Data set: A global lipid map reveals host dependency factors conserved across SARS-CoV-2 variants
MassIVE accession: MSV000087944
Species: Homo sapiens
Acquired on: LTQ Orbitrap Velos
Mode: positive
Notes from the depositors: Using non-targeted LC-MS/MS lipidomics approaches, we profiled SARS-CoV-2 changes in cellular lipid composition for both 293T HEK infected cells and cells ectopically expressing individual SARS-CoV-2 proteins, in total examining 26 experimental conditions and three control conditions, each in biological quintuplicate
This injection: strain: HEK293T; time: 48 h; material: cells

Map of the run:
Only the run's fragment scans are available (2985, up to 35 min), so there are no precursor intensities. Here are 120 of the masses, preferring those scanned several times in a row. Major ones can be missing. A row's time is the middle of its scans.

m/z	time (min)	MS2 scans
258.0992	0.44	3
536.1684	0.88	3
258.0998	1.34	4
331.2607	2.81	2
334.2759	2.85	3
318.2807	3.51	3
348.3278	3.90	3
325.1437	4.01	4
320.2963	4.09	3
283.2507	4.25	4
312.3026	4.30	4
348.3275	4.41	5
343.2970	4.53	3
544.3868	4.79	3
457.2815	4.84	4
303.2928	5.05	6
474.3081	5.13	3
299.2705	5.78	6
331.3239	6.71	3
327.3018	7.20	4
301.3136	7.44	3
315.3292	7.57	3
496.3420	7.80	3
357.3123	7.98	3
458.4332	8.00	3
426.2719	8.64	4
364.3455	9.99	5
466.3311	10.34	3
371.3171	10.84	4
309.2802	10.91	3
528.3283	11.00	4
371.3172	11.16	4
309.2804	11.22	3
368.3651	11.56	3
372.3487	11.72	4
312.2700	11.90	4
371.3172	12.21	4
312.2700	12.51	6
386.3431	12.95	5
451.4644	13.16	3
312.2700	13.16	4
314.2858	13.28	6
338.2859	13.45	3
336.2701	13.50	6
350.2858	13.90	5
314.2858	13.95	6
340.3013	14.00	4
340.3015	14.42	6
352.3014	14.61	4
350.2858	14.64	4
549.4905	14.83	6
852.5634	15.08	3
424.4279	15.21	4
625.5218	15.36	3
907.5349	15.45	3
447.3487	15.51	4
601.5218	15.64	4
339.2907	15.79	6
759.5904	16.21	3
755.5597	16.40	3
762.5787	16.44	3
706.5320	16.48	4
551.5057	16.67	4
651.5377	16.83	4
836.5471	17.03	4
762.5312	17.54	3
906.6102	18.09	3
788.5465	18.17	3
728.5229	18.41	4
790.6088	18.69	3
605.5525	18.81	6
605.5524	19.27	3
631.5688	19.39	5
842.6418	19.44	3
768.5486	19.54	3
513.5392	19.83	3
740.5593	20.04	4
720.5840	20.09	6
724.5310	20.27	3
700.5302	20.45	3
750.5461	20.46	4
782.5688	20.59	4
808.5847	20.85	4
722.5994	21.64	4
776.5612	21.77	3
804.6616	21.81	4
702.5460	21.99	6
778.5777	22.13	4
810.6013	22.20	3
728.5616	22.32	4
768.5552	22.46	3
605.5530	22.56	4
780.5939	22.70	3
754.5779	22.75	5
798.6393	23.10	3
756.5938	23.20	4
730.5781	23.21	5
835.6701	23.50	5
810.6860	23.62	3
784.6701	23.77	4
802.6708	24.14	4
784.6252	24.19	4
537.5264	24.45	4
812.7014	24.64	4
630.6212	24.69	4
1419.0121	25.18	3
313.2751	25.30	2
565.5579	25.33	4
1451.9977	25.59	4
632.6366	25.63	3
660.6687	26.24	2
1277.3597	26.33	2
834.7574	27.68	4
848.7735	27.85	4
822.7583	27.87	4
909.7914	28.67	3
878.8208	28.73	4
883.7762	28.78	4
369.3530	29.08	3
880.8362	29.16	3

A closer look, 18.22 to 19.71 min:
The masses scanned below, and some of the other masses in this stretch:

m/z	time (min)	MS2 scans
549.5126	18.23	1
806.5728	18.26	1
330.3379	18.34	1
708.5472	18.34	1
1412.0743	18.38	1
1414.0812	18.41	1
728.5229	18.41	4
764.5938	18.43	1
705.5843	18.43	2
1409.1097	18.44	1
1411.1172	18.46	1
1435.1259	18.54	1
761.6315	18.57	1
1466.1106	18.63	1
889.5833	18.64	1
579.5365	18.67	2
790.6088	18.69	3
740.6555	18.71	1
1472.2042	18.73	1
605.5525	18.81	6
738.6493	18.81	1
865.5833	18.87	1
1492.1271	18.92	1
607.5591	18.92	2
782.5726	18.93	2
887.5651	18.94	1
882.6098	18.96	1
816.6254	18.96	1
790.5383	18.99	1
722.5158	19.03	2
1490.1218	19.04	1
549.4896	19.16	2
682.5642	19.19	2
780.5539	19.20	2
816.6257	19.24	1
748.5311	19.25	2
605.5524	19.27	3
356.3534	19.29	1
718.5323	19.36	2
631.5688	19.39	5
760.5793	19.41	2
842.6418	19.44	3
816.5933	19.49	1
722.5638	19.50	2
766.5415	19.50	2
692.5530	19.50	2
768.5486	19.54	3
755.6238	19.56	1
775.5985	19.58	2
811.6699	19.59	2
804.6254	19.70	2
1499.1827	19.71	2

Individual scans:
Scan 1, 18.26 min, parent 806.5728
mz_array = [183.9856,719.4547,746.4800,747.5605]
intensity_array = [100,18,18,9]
Best ion formula, uncertain: C46H81NO8P+. This scan alone may not settle the call. Some main peaks are unassigned, so the spectrum may be mixed.

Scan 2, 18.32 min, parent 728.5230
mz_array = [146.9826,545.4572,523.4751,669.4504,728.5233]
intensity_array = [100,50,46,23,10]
Ion C38H76NNaO8P+, likely [M+Na]+ of C38H76NO8P; structure open. Class: Glycerophospholipids.
Peaks:
- m/z 728.5233 C38H76NNaO8P+ precursor
- m/z 669.4504 C35H67NaO8P+ loss of C3H9N
- m/z 545.4572 C33H62NaO4+
- m/z 523.4751 C33H63O4+
- m/z 146.9826 C2H5NaO4P+

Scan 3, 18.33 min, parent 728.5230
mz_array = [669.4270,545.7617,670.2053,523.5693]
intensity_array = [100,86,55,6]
Ion formula C38H76NNaO8P+; adduct and structure open. This scan alone may not settle the call. Some main peaks are unassigned, so the spectrum may be mixed.

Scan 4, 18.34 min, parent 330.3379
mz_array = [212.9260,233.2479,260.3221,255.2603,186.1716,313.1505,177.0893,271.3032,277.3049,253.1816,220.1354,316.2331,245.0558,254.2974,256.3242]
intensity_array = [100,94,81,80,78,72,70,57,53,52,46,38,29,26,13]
Best ion formula, uncertain: C20H44NO2+. Some main peaks are unassigned, so the spectrum may be mixed.

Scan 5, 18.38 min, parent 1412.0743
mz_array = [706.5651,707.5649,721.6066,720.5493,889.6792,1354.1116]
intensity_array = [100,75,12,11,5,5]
Best ion formula, uncertain: C76H153N2O16P2+. This ion alone may not settle the call. Some main peaks are unassigned, so the spectrum may be mixed.

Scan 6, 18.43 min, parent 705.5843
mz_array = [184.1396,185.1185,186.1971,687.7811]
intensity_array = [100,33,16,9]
Best ion formula, uncertain: C47H77O4+. This scan alone may not settle the call. Some main peaks are unassigned, so the spectrum may be mixed.

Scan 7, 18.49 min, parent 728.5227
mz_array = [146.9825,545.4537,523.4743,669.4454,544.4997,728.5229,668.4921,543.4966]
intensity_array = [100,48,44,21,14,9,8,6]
Ion C38H76NNaO8P+, likely [M+Na]+ of C38H76NO8P; structure open. Class: Glycerophospholipids.
Peaks:
- m/z 728.5229 C38H76NNaO8P+ precursor
- m/z 523.4743 C33H63O4+
- m/z 146.9825 C2H5NaO4P+

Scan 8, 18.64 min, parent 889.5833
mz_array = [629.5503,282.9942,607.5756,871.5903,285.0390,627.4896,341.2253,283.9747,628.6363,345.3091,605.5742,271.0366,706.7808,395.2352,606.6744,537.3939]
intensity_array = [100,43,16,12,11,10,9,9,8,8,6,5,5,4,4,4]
Best ion formula, uncertain: C47H86O13P+.

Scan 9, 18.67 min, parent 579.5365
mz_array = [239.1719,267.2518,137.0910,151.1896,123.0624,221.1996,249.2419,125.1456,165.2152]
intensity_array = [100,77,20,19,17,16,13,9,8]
Ion formula C37H71O4+; adduct and structure open. This scan alone may not settle the call. Some main peaks are unassigned, so the spectrum may be mixed.

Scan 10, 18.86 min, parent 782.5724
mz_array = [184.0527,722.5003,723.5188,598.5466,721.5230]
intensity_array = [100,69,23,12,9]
A weak lead: PC 36:4, C44H80NO8P, [M+H]+.

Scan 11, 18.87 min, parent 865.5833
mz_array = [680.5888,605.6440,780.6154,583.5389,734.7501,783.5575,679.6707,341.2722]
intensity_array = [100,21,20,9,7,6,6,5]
A weak lead: PI 36:1, C45H85O13P, [M+H]+. This ion alone may not settle the call.
Peaks:
- m/z 783.5575 C44H80O9P+

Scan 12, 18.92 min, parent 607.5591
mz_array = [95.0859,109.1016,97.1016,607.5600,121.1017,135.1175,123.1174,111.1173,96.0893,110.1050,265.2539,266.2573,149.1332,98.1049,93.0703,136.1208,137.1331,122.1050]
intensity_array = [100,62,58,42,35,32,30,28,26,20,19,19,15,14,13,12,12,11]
Ion formula C39H73O4+; adduct and structure open. The selected precursor is its M+2 isotope peak.

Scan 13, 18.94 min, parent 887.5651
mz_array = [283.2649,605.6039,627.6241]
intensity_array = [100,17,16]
Appears at about the same time as scan 11, and the two masses fit one molecule, C45H85O13P, as [M+H]+ there and [M+Na]+ here. That would make the ion C45H85NaO13P+.
Peaks:
- m/z 283.2649 C18H35O2+

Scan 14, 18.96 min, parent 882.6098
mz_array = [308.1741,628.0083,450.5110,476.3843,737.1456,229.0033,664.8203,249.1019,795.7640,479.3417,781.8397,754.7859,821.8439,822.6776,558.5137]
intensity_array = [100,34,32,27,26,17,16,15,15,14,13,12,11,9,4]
Best ion formula, uncertain: C45H89NO13P+. This ion alone may not settle the call.

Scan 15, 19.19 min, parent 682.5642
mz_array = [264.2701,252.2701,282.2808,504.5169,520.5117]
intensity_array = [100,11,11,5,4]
Probably HexCer 34:1;O2, C40H77NO8, as [M+H-H2O]+.
Peaks:
- m/z 520.5117 C34H66NO2+
- m/z 504.5169 C34H66NO+
- m/z 282.2808 C18H36NO+
- m/z 264.2701 C18H34N+
- m/z 252.2701 C17H34N+

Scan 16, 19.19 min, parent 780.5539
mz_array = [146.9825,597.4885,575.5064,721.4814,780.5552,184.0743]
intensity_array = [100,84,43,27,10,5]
Ion C42H80NNaO8P+, likely [M+Na]+ of C42H80NO8P; structure open. Class: Glycerophospholipids.
Peaks:
- m/z 780.5552 C42H80NNaO8P+ precursor
- m/z 721.4814 C39H71NaO8P+ loss of C3H9N
- m/z 575.5064 C37H67O4+
- m/z 146.9825 C2H5NaO4P+

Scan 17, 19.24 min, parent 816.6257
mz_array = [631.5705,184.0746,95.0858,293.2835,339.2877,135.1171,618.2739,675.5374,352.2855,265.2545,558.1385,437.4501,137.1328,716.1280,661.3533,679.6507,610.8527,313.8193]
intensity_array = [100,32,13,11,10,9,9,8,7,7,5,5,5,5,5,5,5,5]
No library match. No formula scored well. By mass alone: 137.1328 C10H17+, 135.1171 C10H15+, 95.0858 C7H11+.

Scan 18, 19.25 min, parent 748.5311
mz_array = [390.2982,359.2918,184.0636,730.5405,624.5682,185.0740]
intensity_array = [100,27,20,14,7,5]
Ion formula C43H75NO7P+; adduct and structure open. This scan alone may not settle the call.

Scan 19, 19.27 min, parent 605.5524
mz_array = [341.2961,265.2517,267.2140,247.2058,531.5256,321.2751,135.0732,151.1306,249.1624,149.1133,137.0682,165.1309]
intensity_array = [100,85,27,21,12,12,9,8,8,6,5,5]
Best ion formula, uncertain: C39H73O4+. Some main peaks are unassigned, so the spectrum may be mixed.

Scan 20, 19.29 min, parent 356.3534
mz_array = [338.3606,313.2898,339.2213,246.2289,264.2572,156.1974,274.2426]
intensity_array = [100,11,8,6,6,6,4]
Best ion formula, uncertain: C22H46NO2+. Some main peaks are unassigned, so the spectrum may be mixed.

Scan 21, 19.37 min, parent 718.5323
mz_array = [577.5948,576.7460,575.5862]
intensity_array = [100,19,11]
Best ion formula, uncertain: C39H75NO8P+. The selected precursor is its M+2 isotope peak.

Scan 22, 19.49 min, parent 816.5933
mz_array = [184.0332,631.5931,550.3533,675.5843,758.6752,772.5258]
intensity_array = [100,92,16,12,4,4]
Best ion formula, uncertain: C48H83NO7P+. This scan alone may not settle the call. Some main peaks are unassigned, so the spectrum may be mixed.

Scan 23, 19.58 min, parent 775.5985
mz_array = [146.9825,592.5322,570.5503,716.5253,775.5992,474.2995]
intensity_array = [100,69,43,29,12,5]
Ion formula C42H84N2O8P+; adduct and structure open. Class: Glycerophospholipids. This scan alone may not settle the call.
Peaks:
- m/z 775.5992 C42H84N2O8P+ precursor
- m/z 716.5253 C39H75NO8P+ loss of C3H9N
- m/z 592.5322 C37H70NO4+
- m/z 570.5503 C38H70N2O+•
- m/z 474.2995 C24H45NO6P+

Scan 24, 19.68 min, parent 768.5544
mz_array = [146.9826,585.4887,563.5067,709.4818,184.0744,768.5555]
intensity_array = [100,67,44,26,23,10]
Ion C41H80NNaO8P+, likely [M+Na]+ of C41H80NO8P; structure open. Class: Glycerophospholipids.
Peaks:
- m/z 768.5555 C41H80NNaO8P+ precursor
- m/z 709.4818 C38H71NaO8P+ loss of C3H9N
- m/z 563.5067 C36H67O4+
- m/z 146.9826 C2H5NaO4P+

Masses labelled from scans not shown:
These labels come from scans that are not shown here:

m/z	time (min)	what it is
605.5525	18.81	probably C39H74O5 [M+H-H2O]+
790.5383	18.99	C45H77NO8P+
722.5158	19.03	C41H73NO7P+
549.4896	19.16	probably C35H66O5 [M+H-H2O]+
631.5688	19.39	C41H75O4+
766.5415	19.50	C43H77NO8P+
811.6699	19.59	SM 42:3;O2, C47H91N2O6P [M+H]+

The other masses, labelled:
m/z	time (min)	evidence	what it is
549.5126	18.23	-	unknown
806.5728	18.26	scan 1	tentatively C46H81NO8P+ (the spectrum may be mixed)
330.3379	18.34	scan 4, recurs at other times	tentatively C20H44NO2+ (the spectrum may be mixed) (perhaps background, or a peak's tail)
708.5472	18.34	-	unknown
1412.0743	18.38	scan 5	tentatively C76H153N2O16P2+ (the spectrum may be mixed)
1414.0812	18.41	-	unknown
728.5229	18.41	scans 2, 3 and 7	probably C38H76NO8P [M+Na]+
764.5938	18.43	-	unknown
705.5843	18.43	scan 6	tentatively C47H77O4+ (the spectrum may be mixed)
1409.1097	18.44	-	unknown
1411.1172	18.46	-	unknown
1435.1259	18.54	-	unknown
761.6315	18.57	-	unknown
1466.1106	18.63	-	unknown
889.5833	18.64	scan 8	tentatively C47H86O13P+
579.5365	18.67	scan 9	probably C37H71O4+ (the spectrum may be mixed)
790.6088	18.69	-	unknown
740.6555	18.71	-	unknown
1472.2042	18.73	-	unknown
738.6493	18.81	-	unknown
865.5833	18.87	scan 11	tentatively PI 36:1, C45H85O13P [M+H]+
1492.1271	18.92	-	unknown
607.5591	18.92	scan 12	perhaps an isotope peak of C39H73O4+
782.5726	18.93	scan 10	tentatively PC 36:4, C44H80NO8P [M+H]+
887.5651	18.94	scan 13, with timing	probably [M+Na]+ of the molecule that gives 865.5833 (tentatively PI 36:1)
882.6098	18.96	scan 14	tentatively C45H89NO13P+
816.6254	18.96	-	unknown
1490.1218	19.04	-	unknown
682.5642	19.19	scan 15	likely HexCer 34:1;O2, C40H77NO8 [M+H-H2O]+
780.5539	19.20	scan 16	probably C42H80NO8P [M+Na]+
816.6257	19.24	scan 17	unknown
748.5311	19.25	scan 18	probably C43H75NO7P+
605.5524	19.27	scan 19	tentatively C39H73O4+ (the spectrum may be mixed)
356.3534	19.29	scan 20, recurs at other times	tentatively C22H46NO2+ (the spectrum may be mixed) (perhaps background, or a peak's tail)
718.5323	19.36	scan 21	perhaps an isotope peak of C39H75NO8P+
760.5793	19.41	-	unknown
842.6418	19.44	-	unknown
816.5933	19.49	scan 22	tentatively C48H83NO7P+ (the spectrum may be mixed)
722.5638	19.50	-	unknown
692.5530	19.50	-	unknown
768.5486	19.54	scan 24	probably C41H80NO8P [M+Na]+
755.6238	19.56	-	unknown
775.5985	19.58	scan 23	probably C42H84N2O8P+
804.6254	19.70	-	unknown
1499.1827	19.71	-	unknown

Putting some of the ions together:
- At 18.87 min, 2 masses probably come from one molecule, tentatively PI 36:1 (C45H85O13P): 865.5833 [M+H]+ and 887.5651 [M+Na]+.